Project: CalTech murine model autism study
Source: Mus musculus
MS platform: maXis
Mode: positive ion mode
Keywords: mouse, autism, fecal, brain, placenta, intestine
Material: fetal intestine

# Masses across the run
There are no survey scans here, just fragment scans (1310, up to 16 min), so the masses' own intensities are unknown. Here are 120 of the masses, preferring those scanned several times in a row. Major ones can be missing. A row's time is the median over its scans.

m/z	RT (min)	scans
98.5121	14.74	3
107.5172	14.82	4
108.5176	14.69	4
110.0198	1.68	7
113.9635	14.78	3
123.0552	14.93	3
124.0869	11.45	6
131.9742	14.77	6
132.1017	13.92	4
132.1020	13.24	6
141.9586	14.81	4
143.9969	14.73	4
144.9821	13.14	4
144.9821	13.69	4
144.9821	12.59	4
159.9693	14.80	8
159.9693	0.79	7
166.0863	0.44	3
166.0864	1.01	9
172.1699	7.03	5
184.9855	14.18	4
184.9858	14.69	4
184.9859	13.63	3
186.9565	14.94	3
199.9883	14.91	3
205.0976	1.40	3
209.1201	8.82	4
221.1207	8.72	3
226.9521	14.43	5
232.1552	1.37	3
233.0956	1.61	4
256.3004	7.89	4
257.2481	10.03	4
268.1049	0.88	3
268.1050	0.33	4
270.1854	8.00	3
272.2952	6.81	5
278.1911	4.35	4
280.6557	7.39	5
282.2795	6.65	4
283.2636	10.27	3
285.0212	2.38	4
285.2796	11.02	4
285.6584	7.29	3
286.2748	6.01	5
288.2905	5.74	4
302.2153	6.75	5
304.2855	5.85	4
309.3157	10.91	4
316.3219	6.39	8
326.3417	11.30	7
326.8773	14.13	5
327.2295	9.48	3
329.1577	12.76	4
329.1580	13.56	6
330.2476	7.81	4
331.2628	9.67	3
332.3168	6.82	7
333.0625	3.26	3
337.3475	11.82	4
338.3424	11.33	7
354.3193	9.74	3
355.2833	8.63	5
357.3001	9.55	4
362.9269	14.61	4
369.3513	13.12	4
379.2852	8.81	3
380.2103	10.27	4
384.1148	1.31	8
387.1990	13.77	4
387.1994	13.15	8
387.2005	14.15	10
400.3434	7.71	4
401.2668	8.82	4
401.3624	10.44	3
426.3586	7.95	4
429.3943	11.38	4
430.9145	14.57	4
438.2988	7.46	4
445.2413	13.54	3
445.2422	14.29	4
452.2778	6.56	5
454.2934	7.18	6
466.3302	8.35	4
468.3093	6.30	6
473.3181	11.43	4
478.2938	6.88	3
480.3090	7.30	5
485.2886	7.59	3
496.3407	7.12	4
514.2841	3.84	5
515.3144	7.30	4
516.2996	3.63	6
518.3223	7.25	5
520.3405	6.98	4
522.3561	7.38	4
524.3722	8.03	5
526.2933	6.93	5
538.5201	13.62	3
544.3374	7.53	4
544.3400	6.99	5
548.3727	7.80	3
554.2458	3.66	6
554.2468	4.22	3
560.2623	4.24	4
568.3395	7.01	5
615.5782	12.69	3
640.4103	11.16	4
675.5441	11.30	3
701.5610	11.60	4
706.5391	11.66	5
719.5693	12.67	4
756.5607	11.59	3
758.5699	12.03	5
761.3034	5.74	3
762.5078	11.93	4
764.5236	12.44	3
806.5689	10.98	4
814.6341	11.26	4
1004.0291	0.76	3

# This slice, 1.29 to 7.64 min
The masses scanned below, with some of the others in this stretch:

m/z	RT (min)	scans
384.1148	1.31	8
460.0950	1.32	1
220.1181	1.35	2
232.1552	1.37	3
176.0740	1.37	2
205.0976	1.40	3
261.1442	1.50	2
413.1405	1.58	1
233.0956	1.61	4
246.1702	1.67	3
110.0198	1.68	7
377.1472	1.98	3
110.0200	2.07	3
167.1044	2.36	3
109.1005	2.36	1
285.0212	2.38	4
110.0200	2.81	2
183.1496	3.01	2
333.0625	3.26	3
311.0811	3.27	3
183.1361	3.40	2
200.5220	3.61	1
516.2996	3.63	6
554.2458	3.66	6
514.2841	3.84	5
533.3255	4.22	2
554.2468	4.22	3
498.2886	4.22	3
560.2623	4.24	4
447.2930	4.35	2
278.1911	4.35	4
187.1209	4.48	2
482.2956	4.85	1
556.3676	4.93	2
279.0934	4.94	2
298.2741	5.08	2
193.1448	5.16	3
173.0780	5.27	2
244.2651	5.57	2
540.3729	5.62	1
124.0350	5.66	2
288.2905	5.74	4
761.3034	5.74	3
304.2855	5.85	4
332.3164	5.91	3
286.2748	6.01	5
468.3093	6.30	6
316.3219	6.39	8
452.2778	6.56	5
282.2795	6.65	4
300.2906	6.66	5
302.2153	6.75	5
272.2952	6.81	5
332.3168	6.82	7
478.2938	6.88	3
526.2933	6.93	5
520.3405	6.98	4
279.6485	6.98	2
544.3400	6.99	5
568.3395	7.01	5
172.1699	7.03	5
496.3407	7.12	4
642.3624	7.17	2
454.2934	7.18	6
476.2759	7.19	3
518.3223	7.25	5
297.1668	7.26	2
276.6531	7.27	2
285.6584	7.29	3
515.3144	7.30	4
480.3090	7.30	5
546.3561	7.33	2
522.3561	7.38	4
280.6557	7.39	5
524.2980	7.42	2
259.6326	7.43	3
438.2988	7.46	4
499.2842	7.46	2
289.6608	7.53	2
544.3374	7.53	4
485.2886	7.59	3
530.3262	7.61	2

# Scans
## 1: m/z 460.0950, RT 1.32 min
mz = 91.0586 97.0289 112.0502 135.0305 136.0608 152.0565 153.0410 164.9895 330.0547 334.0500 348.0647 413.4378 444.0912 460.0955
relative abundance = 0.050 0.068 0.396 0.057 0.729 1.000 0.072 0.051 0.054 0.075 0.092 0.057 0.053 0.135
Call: No confident match or formula.

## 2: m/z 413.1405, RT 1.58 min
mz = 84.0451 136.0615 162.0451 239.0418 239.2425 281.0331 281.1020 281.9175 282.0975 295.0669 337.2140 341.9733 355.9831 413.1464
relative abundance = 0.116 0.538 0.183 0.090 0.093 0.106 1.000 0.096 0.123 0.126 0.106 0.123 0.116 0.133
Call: Tentatively N6-Threonylcarbamoyladenosine, CC(O)C(NC(=O)Nc1ncnc2c1ncn2C1OC(CO)C(O)C1O)C(=O)O (C15H20N6O8, [M+H]+). Class: Purine nucleosides.
Ranked candidates for C15H20N6O8 [M+H]+:
- N6-Threonylcarbamoyladenosine, CC(O)C(NC(=O)Nc1ncnc2c1ncn2C1OC(CO)C(O)C1O)C(=O)O: 0.51
- CC(O)C(NC(=O)Nc1ncnc2c1ncn2C1(O)COC(CO)C1O)C(=O)O: 0.06
- CC(O)C(NC(=O)Nc1ncnc2c1ncn2C1(CO)OCC(O)C1O)C(=O)O: 0.06
- something else: 0.37
Annotated peaks:
- m/z 84.0451 C4H6NO+
- m/z 136.0615 C5H6N5+
- m/z 239.0418 C8H7N4O5+
- m/z 295.0669 C11H11N4O6+

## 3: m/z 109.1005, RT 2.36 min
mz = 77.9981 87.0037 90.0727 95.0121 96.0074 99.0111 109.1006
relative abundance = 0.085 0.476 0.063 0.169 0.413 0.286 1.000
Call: Unknown.

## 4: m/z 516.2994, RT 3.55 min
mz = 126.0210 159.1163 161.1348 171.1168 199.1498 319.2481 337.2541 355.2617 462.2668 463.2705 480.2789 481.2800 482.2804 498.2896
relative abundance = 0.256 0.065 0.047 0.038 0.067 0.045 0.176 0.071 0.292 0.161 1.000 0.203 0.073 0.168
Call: Level 3: C26H45NO7S | [M+H]+ | taurohyocholic acid or isomer | CC(CCC(=O)NCCS(=O)(=O)O)C1CCC2C3C(O)C(O)C4CC(O)CCC4(C)C3CCC12C.
Annotated peaks:
- m/z 126.0210 C2H8NO3S+
- m/z 355.2617 C24H35O2+
- m/z 462.2668 C26H40NO4S+ (loss of 3 H2O)
- m/z 463.2705 C23H43O7S+ (loss of C3H3N)
- m/z 480.2789 C26H42NO5S+ (loss of 2 H2O)
- m/z 498.2896 C26H44NO6S+ (loss of H2O)

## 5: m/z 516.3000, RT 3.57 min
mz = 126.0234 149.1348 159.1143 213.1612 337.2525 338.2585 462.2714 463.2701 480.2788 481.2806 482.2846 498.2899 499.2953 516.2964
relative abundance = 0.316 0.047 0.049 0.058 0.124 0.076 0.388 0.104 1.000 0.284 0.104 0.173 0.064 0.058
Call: [M+H]+ of C26H45NO7S: taurohyocholic acid, CC(CCC(=O)NCCS(=O)(=O)O)C1CCC2C3C(O)C(O)C4CC(O)CCC4(C)C3CCC12C, or an isomer much like it. Class: Steroids and steroid derivatives.
Ranked candidates for C26H45NO7S [M+H]+:
- taurohyocholic acid, CC(CCC(=O)NCCS(=O)(=O)O)C1CCC2C3C(O)C(O)C4CC(O)CCC4(C)C3CCC12C: 0.30
- CC(CCC(=O)NCCS(=O)(=O)O)C1CCC2C3CC(O)C4CC(O)CCC4(C)C3CC(O)C12C: 0.07
- CC(CCC(=O)NCCS(=O)(=O)O)C1CCC2C3(O)CCC4CC(O)CCC4(C)C3CC(O)C12C: 0.05
- something else: 0.58
Annotated peaks:
- m/z 337.2525 C24H33O+
- m/z 463.2701 C23H43O7S+ (loss of C3H3N)
- m/z 480.2788 C26H42NO5S+ (loss of 2 H2O)
- m/z 498.2899 C26H44NO6S+ (loss of H2O)
- m/z 516.2964 C26H46NO7S+ precursor

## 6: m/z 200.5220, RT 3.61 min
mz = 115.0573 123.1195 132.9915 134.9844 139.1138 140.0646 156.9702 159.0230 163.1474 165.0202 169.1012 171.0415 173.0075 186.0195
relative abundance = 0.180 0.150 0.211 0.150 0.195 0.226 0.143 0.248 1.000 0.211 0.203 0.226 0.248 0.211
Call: Unknown.

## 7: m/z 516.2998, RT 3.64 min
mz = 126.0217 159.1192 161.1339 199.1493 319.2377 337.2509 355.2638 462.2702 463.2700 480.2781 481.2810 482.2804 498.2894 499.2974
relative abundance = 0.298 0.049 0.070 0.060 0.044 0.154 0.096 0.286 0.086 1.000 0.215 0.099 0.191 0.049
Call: [M+H]+ of C26H45NO7S. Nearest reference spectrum taurohyocholic acid, CC(CCC(=O)NCCS(=O)(=O)O)C1CCC2C3C(O)C(O)C4CC(O)CCC4(C)C3CCC12C; the fit is partial, so an isomer is as likely. (Steroids and steroid derivatives).
Annotated peaks:
- m/z 126.0217 C2H8NO3S+
- m/z 337.2509 C24H33O+
- m/z 355.2638 C24H35O2+
- m/z 463.2700 C23H43O7S+ (loss of C3H3N)
- m/z 480.2781 C26H42NO5S+ (loss of 2 H2O)
- m/z 498.2894 C26H44NO6S+ (loss of H2O)

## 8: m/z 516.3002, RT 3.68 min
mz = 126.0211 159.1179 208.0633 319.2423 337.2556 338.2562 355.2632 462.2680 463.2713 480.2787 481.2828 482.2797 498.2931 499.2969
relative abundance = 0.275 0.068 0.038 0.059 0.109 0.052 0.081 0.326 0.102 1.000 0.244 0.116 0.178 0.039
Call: Neutral formula C26H45NO7S ([M+H]+); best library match taurohyocholic acid, SMILES CC(CCC(=O)NCCS(=O)(=O)O)C1CCC2C3C(O)C(O)C4CC(O)CCC4(C)C3CCC12C.
Annotated peaks:
- m/z 126.0211 C2H8NO3S+
- m/z 319.2423 C24H31+
- m/z 337.2556 C21H37OS+
- m/z 355.2632 C24H35O2+
- m/z 462.2680 C26H40NO4S+ (loss of 3 H2O)
- m/z 480.2787 C26H42NO5S+ (loss of 2 H2O)

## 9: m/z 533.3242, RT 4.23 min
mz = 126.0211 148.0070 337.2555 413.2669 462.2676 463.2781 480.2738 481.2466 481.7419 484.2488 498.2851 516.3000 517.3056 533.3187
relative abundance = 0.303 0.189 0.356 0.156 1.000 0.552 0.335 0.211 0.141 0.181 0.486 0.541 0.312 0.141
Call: [M+NH4]+ of C26H45NO7S; probably Taurocholic acid, CC(CCC(=O)NCCS(=O)(=O)O)C1CCC2C3C(O)CC4CC(O)CCC4(C)C3CC(O)C12C or a near isomer. Class: Steroids and steroid derivatives.
Ranked candidates for C26H45NO7S [M+NH4]+:
- Taurocholic acid, CC(CCC(=O)NCCS(=O)(=O)O)C1CCC2C3C(O)CC4CC(O)CCC4(C)C3CC(O)C12C: 0.21
- CC(CCC(=O)NCCS(=O)(=O)O)C1CCC2C3(O)CCC4CC(O)CCC4(C)C3CC(O)C12C: 0.09
- CC(CCC(=O)NCCS(=O)(=O)O)C1CCC2C3C(O)CC4CC(O)CCC4(C)C3(O)CCC12C: 0.05
- CC1CC(O)CC2CC(O)C3C(CC(O)C4(C)C(C(C)CCC(=O)NCCS(=O)(=O)O)CCC34)C12: 0.05
- CC(CCC(=O)NCCS(=O)(=O)O)C1C(O)CC2C3C(O)CC4CC(O)CCC4(C)C3CCC21C: 0.04
- something else: 0.56
Annotated peaks:
- m/z 148.0070 C4H6NO3S+
- m/z 337.2555 C21H37OS+
- m/z 413.2669 C18H41N2O6S+
- m/z 462.2676 C26H40NO4S+
- m/z 516.3000 C26H46NO7S+ (loss of NH3)
- m/z 517.3056 C26H47NO7S+•

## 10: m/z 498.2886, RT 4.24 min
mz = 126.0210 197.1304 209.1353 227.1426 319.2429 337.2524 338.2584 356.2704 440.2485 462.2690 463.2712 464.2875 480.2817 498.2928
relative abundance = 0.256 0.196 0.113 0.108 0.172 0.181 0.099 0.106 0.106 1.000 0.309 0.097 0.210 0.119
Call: Appears at about the same time as scan 9, and together they fit one molecule, C26H45NO7S, as [M+NH4]+ there and [M+H-H2O]+ here. So this ion is probably C26H44NO6S+.
Annotated peaks:
- m/z 126.0210 C2H8NO3S+
- m/z 209.1353 C13H21S+
- m/z 227.1426 C16H19O+
- m/z 319.2429 C24H31+
- m/z 337.2524 C24H33O+
- m/z 356.2704 C24H36O2+•
- m/z 440.2485 C23H38NO5S+ (loss of C3H6O)
- m/z 462.2690 C26H40NO4S+ (loss of 2 H2O)
- m/z 498.2928 C26H44NO6S+ precursor

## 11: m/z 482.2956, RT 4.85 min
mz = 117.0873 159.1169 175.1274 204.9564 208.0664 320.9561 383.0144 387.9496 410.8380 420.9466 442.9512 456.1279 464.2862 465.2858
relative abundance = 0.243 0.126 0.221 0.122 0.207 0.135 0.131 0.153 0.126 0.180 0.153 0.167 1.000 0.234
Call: Mass differences fit H2O to 464.2862. Ranked ion formulas (unconfirmed): C22H44NO10+ 0.23.

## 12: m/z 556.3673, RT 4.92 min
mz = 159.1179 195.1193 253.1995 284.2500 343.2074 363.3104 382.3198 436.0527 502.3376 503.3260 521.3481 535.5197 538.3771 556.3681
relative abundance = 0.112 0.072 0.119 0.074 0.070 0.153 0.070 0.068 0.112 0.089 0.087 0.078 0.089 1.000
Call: Ion formula probably C30H54NO6S+. A better scan would help confirm this.

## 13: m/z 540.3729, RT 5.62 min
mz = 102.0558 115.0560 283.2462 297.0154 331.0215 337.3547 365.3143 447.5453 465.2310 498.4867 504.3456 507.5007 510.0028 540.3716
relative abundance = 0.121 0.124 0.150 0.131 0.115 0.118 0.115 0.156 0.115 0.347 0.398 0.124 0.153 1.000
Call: Ion formula probably C30H54NO5S+. A better scan would help confirm this.

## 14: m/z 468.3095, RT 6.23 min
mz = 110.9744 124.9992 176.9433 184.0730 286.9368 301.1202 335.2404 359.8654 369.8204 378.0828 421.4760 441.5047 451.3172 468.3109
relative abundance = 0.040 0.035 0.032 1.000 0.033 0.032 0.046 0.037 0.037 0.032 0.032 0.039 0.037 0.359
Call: The ion is C22H47NO7P+. Class: Glycerophospholipids.
Annotated peaks:
- m/z 184.0730 C5H15NO4P+
- m/z 468.3109 C22H47NO7P+ precursor

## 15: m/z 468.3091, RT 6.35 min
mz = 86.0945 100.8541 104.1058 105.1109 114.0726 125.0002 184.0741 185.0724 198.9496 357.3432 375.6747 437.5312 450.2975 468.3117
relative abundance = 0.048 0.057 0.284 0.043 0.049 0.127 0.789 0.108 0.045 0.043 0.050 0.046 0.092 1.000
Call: [M+H]+ of LPC 14:0, C22H46NO7P (rule-based lipid annotation). Branching and the place of the chain on the backbone are not determined.
Annotated peaks:
- m/z 125.0002 C2H6O4P+
- m/z 184.0741 C5H15NO4P+
- m/z 450.2975 C22H45NO6P+ (loss of H2O)
- m/z 468.3117 C22H47NO7P+ precursor

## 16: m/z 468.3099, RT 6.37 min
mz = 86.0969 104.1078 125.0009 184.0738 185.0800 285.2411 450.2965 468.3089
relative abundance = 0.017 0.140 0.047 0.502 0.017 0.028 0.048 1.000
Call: [M+H]+ of LPC 14:0, C22H46NO7P (rule-based lipid annotation).
Annotated peaks:
- m/z 104.1078 C5H14NO+
- m/z 184.0738 C5H15NO4P+
- m/z 285.2411 C17H33O3+
- m/z 450.2965 C22H45NO6P+ (loss of H2O)
- m/z 468.3089 C22H47NO7P+ precursor

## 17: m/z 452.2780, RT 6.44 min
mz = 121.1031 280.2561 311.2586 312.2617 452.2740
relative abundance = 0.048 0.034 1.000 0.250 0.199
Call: lysophosphatidylethanolamine; LPE 16:1; C21H42NO7P; [M+H]+.
Annotated peaks:
- m/z 311.2586 C19H35O3+
- m/z 452.2740 C21H43NO7P+ precursor

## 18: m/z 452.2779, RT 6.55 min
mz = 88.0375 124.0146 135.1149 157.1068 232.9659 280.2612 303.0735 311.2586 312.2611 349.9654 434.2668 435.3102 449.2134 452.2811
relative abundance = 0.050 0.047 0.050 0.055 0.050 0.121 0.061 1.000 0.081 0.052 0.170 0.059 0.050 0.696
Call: Lipid: LPE 16:1 (C21H42NO7P, [M+H]+).
Annotated peaks:
- m/z 311.2586 C19H35O3+
- m/z 434.2668 C21H41NO6P+ (loss of H2O)
- m/z 452.2811 C21H43NO7P+ precursor

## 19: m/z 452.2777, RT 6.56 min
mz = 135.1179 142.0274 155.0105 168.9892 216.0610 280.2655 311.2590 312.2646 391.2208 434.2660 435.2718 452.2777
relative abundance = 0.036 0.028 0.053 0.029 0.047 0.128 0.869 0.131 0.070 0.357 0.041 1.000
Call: LPE 16:1, C21H42NO7P, [M+H]+; lysophosphatidylethanolamine by its class-specific fragments.
Annotated peaks:
- m/z 155.0105 C3H8O5P+
- m/z 311.2590 C19H35O3+
- m/z 434.2660 C21H41NO6P+ (loss of H2O)
- m/z 452.2777 C21H43NO7P+ precursor

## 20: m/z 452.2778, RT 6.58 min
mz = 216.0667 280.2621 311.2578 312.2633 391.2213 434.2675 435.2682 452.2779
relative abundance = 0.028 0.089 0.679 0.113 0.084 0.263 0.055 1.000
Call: lysophosphatidylethanolamine; LPE 16:1; C21H42NO7P; [M+H]+. Double-bond position and branching are not determined.
Annotated peaks:
- m/z 280.2621 C18H34NO+
- m/z 311.2578 C19H35O3+
- m/z 434.2675 C21H41NO6P+ (loss of H2O)
- m/z 452.2779 C21H43NO7P+ precursor

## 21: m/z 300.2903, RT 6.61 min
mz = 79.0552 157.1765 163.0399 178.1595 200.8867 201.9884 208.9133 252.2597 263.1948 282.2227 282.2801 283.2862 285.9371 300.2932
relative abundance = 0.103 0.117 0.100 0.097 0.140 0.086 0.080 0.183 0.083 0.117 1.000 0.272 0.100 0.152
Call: The ion is C18H38NO2+.
Annotated peaks:
- m/z 79.0552 C6H7+
- m/z 282.2801 C18H36NO+ (loss of H2O)

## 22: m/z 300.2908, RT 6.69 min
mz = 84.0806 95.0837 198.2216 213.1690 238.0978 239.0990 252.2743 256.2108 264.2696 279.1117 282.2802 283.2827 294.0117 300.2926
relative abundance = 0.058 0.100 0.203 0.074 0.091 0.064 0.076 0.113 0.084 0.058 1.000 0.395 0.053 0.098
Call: The ion is C18H38NO2+.
Annotated peaks:
- m/z 84.0806 C5H10N+
- m/z 198.2216 C13H28N+
- m/z 264.2696 C18H34N+ (loss of 2 H2O)
- m/z 282.2802 C18H36NO+ (loss of H2O)
- m/z 300.2926 C18H38NO2+ precursor

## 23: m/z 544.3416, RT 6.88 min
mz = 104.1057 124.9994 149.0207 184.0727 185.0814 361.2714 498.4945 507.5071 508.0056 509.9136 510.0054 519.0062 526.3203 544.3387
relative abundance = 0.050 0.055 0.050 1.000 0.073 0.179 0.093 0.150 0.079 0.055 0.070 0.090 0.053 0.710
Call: Level 3: LPC 20:4 | C28H50NO7P | [M+H]+.
Annotated peaks:
- m/z 124.9994 C2H6O4P+
- m/z 184.0727 C5H15NO4P+
- m/z 185.0814 C9H13O4+
- m/z 544.3387 C28H51NO7P+ precursor

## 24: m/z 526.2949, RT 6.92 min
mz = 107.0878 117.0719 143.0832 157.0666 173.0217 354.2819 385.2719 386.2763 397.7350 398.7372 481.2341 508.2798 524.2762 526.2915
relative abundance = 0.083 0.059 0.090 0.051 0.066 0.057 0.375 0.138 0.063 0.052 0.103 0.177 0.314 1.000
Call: Lipid: LPE 22:6 (C27H44NO7P, [M+H]+).
Annotated peaks:
- m/z 173.0217 C3H10O6P+
- m/z 481.2341 C25H38O7P+ (loss of C2H7N)
- m/z 508.2798 C27H43NO6P+ (loss of H2O)
- m/z 526.2915 C27H45NO7P+ precursor

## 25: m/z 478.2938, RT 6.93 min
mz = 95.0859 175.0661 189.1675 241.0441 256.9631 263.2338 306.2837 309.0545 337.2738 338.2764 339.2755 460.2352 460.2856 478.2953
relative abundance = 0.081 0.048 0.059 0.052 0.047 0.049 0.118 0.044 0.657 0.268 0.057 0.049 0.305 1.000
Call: LPE 18:2, C23H44NO7P, [M+H]+; lysophosphatidylethanolamine by its class-specific fragments.
Annotated peaks:
- m/z 95.0859 C7H11+
- m/z 337.2738 C21H37O3+
- m/z 478.2953 C23H45NO7P+ precursor

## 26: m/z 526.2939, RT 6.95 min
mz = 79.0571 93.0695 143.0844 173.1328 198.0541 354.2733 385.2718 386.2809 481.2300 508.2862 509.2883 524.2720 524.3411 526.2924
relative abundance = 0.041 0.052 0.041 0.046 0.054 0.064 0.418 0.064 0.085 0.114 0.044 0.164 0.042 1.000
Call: Lipid: LPE 22:6 (C27H44NO7P, [M+H]+). Double-bond position and branching are not determined.
Annotated peaks:
- m/z 93.0695 C7H9+
- m/z 143.0844 C11H11+
- m/z 173.1328 C13H17+
- m/z 198.0541 C12H8NO2+
- m/z 386.2809 C21H41NO3P+
- m/z 526.2924 C27H45NO7P+ precursor

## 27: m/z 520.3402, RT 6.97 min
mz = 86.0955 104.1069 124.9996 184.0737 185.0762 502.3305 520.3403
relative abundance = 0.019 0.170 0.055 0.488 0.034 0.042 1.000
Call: lysophosphatidylcholine; LPC 18:2; C26H50NO7P; [M+H]+.
Annotated peaks:
- m/z 104.1069 C5H14NO+
- m/z 124.9996 C2H6O4P+
- m/z 184.0737 C5H15NO4P+
- m/z 502.3305 C26H49NO6P+ (loss of H2O)
- m/z 520.3403 C26H51NO7P+ precursor

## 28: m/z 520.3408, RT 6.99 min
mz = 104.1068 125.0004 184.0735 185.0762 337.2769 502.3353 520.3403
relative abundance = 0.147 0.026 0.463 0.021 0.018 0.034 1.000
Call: lysophosphatidylcholine; LPC 18:2; C26H50NO7P; [M+H]+.
Annotated peaks:
- m/z 104.1068 C5H14NO+
- m/z 125.0004 C2H6O4P+
- m/z 184.0735 C5H15NO4P+
- m/z 520.3403 C26H51NO7P+ precursor

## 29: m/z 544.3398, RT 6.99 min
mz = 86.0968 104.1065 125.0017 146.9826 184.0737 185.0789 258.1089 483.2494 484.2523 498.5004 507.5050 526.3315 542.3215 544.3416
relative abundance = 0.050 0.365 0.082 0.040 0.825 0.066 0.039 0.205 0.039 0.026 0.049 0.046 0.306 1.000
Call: [M+H]+ of LPC 20:4, C28H50NO7P.
Annotated peaks:
- m/z 86.0968 C5H12N+
- m/z 104.1065 C5H14NO+
- m/z 184.0737 C5H15NO4P+
- m/z 258.1089 C8H21NO6P+
- m/z 526.3315 C28H49NO6P+ (loss of H2O)
- m/z 544.3416 C28H51NO7P+ precursor

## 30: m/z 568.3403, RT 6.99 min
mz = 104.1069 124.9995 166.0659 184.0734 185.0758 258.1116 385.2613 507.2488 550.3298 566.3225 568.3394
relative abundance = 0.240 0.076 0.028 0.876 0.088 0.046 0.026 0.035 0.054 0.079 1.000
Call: lysophosphatidylcholine; LPC 22:6; C30H50NO7P; [M+H]+.
Annotated peaks:
- m/z 104.1069 C5H14NO+
- m/z 124.9995 C2H6O4P+
- m/z 184.0734 C5H15NO4P+
- m/z 258.1116 C15H16NO3+
- m/z 550.3298 C30H49NO6P+ (loss of H2O)
- m/z 568.3394 C30H51NO7P+ precursor

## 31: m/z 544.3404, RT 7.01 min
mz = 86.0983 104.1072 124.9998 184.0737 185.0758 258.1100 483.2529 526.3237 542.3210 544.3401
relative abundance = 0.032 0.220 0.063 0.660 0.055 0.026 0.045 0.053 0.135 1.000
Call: LPC 20:4, C28H50NO7P, [M+H]+; lysophosphatidylcholine by its class-specific fragments.
Annotated peaks:
- m/z 104.1072 C5H14NO+
- m/z 124.9998 C2H6O4P+
- m/z 184.0737 C5H15NO4P+
- m/z 544.3401 C28H51NO7P+ precursor

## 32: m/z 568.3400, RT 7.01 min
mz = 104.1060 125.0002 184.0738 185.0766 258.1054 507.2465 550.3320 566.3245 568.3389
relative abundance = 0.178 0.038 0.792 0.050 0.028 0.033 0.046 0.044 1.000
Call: Level 3: LPC 22:6 | C30H50NO7P | [M+H]+.
Annotated peaks:
- m/z 104.1060 C5H14NO+
- m/z 125.0002 C2H6O4P+
- m/z 184.0738 C5H15NO4P+
- m/z 568.3389 C30H51NO7P+ precursor

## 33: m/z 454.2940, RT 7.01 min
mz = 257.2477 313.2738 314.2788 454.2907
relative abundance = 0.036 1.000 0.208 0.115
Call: [M+H]+ of LPE 16:0, C21H44NO7P (rule-based lipid annotation).
Annotated peaks:
- m/z 313.2738 C19H37O3+
- m/z 454.2907 C21H45NO7P+ precursor

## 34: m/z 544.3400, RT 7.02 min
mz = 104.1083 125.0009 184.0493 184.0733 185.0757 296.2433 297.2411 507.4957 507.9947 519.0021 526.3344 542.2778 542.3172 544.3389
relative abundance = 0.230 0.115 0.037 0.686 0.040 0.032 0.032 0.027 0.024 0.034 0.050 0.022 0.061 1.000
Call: [M+H]+ of LPC 20:4, C28H50NO7P (rule-based lipid annotation).
Annotated peaks:
- m/z 184.0733 C5H15NO4P+
- m/z 297.2411 C18H33O3+
- m/z 544.3389 C28H51NO7P+ precursor

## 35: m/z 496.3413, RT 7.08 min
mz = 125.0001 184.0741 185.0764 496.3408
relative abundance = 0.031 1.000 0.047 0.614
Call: The ion is C24H51NO7P+. Class: Glycerophospholipids.
Annotated peaks:
- m/z 184.0741 C5H15NO4P+
- m/z 496.3408 C24H51NO7P+ precursor

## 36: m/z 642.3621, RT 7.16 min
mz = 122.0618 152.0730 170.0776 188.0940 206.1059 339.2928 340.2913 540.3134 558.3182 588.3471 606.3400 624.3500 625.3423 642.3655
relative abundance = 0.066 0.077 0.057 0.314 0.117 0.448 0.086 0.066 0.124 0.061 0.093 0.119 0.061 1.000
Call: Mass differences fit H2O to 624.3500, 2 H2O to 606.3400.

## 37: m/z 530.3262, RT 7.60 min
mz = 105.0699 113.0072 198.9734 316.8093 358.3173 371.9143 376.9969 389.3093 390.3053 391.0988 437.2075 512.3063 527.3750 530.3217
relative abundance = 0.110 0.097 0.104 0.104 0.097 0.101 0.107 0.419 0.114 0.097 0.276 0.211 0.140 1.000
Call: Ion formula probably C27H49NO7P+. A better scan would help confirm this.

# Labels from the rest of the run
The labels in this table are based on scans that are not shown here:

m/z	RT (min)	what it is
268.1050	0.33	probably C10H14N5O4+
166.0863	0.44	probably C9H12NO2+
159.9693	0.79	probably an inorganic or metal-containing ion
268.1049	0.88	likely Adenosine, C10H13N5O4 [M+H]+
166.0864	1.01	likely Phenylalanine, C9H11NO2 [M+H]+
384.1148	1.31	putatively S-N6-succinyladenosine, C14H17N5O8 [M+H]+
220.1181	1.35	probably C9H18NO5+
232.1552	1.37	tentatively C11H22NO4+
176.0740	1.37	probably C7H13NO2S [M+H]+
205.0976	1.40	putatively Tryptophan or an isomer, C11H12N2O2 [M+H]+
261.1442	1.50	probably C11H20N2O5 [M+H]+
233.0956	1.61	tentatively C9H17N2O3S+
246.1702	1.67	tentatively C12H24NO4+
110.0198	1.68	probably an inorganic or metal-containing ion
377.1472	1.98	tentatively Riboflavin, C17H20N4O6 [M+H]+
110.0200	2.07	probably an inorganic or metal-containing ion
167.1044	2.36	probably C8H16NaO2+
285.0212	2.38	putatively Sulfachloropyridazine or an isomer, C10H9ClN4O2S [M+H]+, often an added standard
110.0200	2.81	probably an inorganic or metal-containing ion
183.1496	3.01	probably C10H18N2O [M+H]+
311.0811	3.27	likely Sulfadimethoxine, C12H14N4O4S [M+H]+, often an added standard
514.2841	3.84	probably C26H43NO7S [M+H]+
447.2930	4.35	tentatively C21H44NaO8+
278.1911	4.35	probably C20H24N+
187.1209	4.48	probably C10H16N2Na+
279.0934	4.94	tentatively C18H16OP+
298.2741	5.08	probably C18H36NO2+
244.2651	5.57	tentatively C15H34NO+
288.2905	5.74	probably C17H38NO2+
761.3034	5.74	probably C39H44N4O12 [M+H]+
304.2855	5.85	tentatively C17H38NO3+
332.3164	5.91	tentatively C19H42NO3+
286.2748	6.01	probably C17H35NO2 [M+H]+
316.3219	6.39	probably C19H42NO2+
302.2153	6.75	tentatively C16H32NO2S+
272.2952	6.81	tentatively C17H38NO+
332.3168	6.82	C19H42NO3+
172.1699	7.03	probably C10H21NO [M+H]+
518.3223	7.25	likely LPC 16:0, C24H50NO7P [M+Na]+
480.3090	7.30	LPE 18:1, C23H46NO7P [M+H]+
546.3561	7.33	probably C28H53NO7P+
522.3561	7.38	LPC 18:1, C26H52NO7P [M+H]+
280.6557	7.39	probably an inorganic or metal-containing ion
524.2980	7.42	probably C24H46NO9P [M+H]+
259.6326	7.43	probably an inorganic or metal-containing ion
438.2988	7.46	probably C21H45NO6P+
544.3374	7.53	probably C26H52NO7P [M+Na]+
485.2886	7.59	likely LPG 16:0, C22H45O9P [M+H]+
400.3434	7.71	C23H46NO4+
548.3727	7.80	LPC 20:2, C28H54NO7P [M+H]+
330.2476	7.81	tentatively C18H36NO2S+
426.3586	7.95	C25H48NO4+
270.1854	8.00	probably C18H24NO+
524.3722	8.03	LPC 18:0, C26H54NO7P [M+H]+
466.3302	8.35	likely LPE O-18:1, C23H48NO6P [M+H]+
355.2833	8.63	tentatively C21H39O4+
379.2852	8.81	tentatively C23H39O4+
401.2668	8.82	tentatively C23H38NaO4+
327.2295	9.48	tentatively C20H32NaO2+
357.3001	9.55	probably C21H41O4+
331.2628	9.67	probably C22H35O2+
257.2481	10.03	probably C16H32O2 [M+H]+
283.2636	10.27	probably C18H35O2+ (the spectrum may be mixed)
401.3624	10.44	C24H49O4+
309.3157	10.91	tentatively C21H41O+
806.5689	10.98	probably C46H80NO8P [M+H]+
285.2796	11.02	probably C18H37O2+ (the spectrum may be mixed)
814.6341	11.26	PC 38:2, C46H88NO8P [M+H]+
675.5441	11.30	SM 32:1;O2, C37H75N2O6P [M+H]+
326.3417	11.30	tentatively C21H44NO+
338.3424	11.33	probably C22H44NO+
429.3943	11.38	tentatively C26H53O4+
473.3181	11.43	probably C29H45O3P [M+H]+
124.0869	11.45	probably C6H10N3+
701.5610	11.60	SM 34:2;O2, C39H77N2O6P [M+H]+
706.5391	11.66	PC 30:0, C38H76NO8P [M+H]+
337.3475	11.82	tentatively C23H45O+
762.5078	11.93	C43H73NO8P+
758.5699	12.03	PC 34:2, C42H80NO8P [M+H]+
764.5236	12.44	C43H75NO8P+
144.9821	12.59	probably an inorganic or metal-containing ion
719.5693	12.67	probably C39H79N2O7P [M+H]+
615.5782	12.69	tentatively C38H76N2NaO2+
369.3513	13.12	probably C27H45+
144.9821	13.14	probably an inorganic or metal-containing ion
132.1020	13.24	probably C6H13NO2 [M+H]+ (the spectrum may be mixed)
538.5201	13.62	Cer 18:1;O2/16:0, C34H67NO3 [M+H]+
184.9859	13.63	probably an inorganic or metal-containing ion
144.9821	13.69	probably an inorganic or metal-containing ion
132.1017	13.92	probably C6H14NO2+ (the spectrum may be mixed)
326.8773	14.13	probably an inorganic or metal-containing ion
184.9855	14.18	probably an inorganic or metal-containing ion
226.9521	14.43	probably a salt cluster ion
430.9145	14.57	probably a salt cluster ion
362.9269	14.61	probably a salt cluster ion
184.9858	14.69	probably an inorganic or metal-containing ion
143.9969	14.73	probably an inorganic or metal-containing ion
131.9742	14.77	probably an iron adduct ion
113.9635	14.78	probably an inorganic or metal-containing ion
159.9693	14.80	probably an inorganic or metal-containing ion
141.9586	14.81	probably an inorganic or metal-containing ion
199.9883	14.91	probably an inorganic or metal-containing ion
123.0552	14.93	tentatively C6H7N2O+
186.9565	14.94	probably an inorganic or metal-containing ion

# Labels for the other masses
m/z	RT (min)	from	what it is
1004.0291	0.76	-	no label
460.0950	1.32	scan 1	no label
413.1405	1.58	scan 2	tentatively N6-Threonylcarbamoyladenosine, C15H20N6O8 [M+H]+
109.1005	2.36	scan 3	no label
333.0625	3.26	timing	probably [M+Na]+ of the molecule that gives 311.0811 (likely Sulfadimethoxine), often an added standard
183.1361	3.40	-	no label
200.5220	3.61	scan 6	no label
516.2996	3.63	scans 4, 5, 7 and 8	taurohyocholic acid or an isomer, C26H45NO7S [M+H]+
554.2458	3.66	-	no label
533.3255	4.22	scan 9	likely Taurocholic acid or an isomer, C26H45NO7S [M+NH4]+
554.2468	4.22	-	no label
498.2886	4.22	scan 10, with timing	probably [M+H-H2O]+ of the molecule that gives 533.3255 (likely Taurocholic acid or an isomer)
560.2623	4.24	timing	probably [M+2Na-H]+ of the molecule that gives 533.3255 (likely Taurocholic acid or an isomer)
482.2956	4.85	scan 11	no label
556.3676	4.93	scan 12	tentatively C30H54NO6S+
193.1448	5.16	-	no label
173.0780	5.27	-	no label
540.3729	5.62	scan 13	tentatively C30H54NO5S+
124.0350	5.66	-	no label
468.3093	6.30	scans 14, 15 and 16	LPC 14:0, C22H46NO7P [M+H]+
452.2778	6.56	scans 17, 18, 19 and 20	LPE 16:1, C21H42NO7P [M+H]+
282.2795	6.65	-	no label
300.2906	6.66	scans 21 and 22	C18H38NO2+
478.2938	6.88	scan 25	LPE 18:2, C23H44NO7P [M+H]+
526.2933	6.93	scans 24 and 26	LPE 22:6, C27H44NO7P [M+H]+
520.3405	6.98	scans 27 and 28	LPC 18:2, C26H50NO7P [M+H]+
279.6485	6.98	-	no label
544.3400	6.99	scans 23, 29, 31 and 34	LPC 20:4, C28H50NO7P [M+H]+
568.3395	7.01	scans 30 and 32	LPC 22:6, C30H50NO7P [M+H]+
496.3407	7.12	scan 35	C24H51NO7P+
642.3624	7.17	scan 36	no label
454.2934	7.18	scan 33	LPE 16:0, C21H44NO7P [M+H]+
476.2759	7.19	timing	probably [M+Na]+ of the molecule that gives 454.2934 (LPE 16:0)
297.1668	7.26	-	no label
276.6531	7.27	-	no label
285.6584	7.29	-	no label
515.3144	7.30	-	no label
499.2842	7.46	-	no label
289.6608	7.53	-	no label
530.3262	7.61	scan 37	tentatively C27H49NO7P+
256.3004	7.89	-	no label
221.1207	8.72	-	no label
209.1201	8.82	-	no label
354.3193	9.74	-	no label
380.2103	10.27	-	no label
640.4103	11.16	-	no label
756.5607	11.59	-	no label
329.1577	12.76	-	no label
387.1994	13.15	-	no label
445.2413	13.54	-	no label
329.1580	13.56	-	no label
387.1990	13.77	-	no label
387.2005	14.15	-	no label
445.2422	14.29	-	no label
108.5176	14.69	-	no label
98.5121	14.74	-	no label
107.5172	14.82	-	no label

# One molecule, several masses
- At 3.27 min, 2 masses probably come from one molecule, likely Sulfadimethoxine (C12H14N4O4S), often an added standard: 311.0811 [M+H]+ and 333.0625 [M+Na]+.
- At 4.22 min, 3 masses probably come from one molecule, likely Taurocholic acid or an isomer (C26H45NO7S): 533.3255 [M+NH4]+, 498.2886 [M+H-H2O]+ and 560.2623 [M+2Na-H]+.
- At 7.18 min, 2 masses probably come from one molecule, LPE 16:0 (C21H44NO7P): 454.2934 [M+H]+ and 476.2759 [M+Na]+.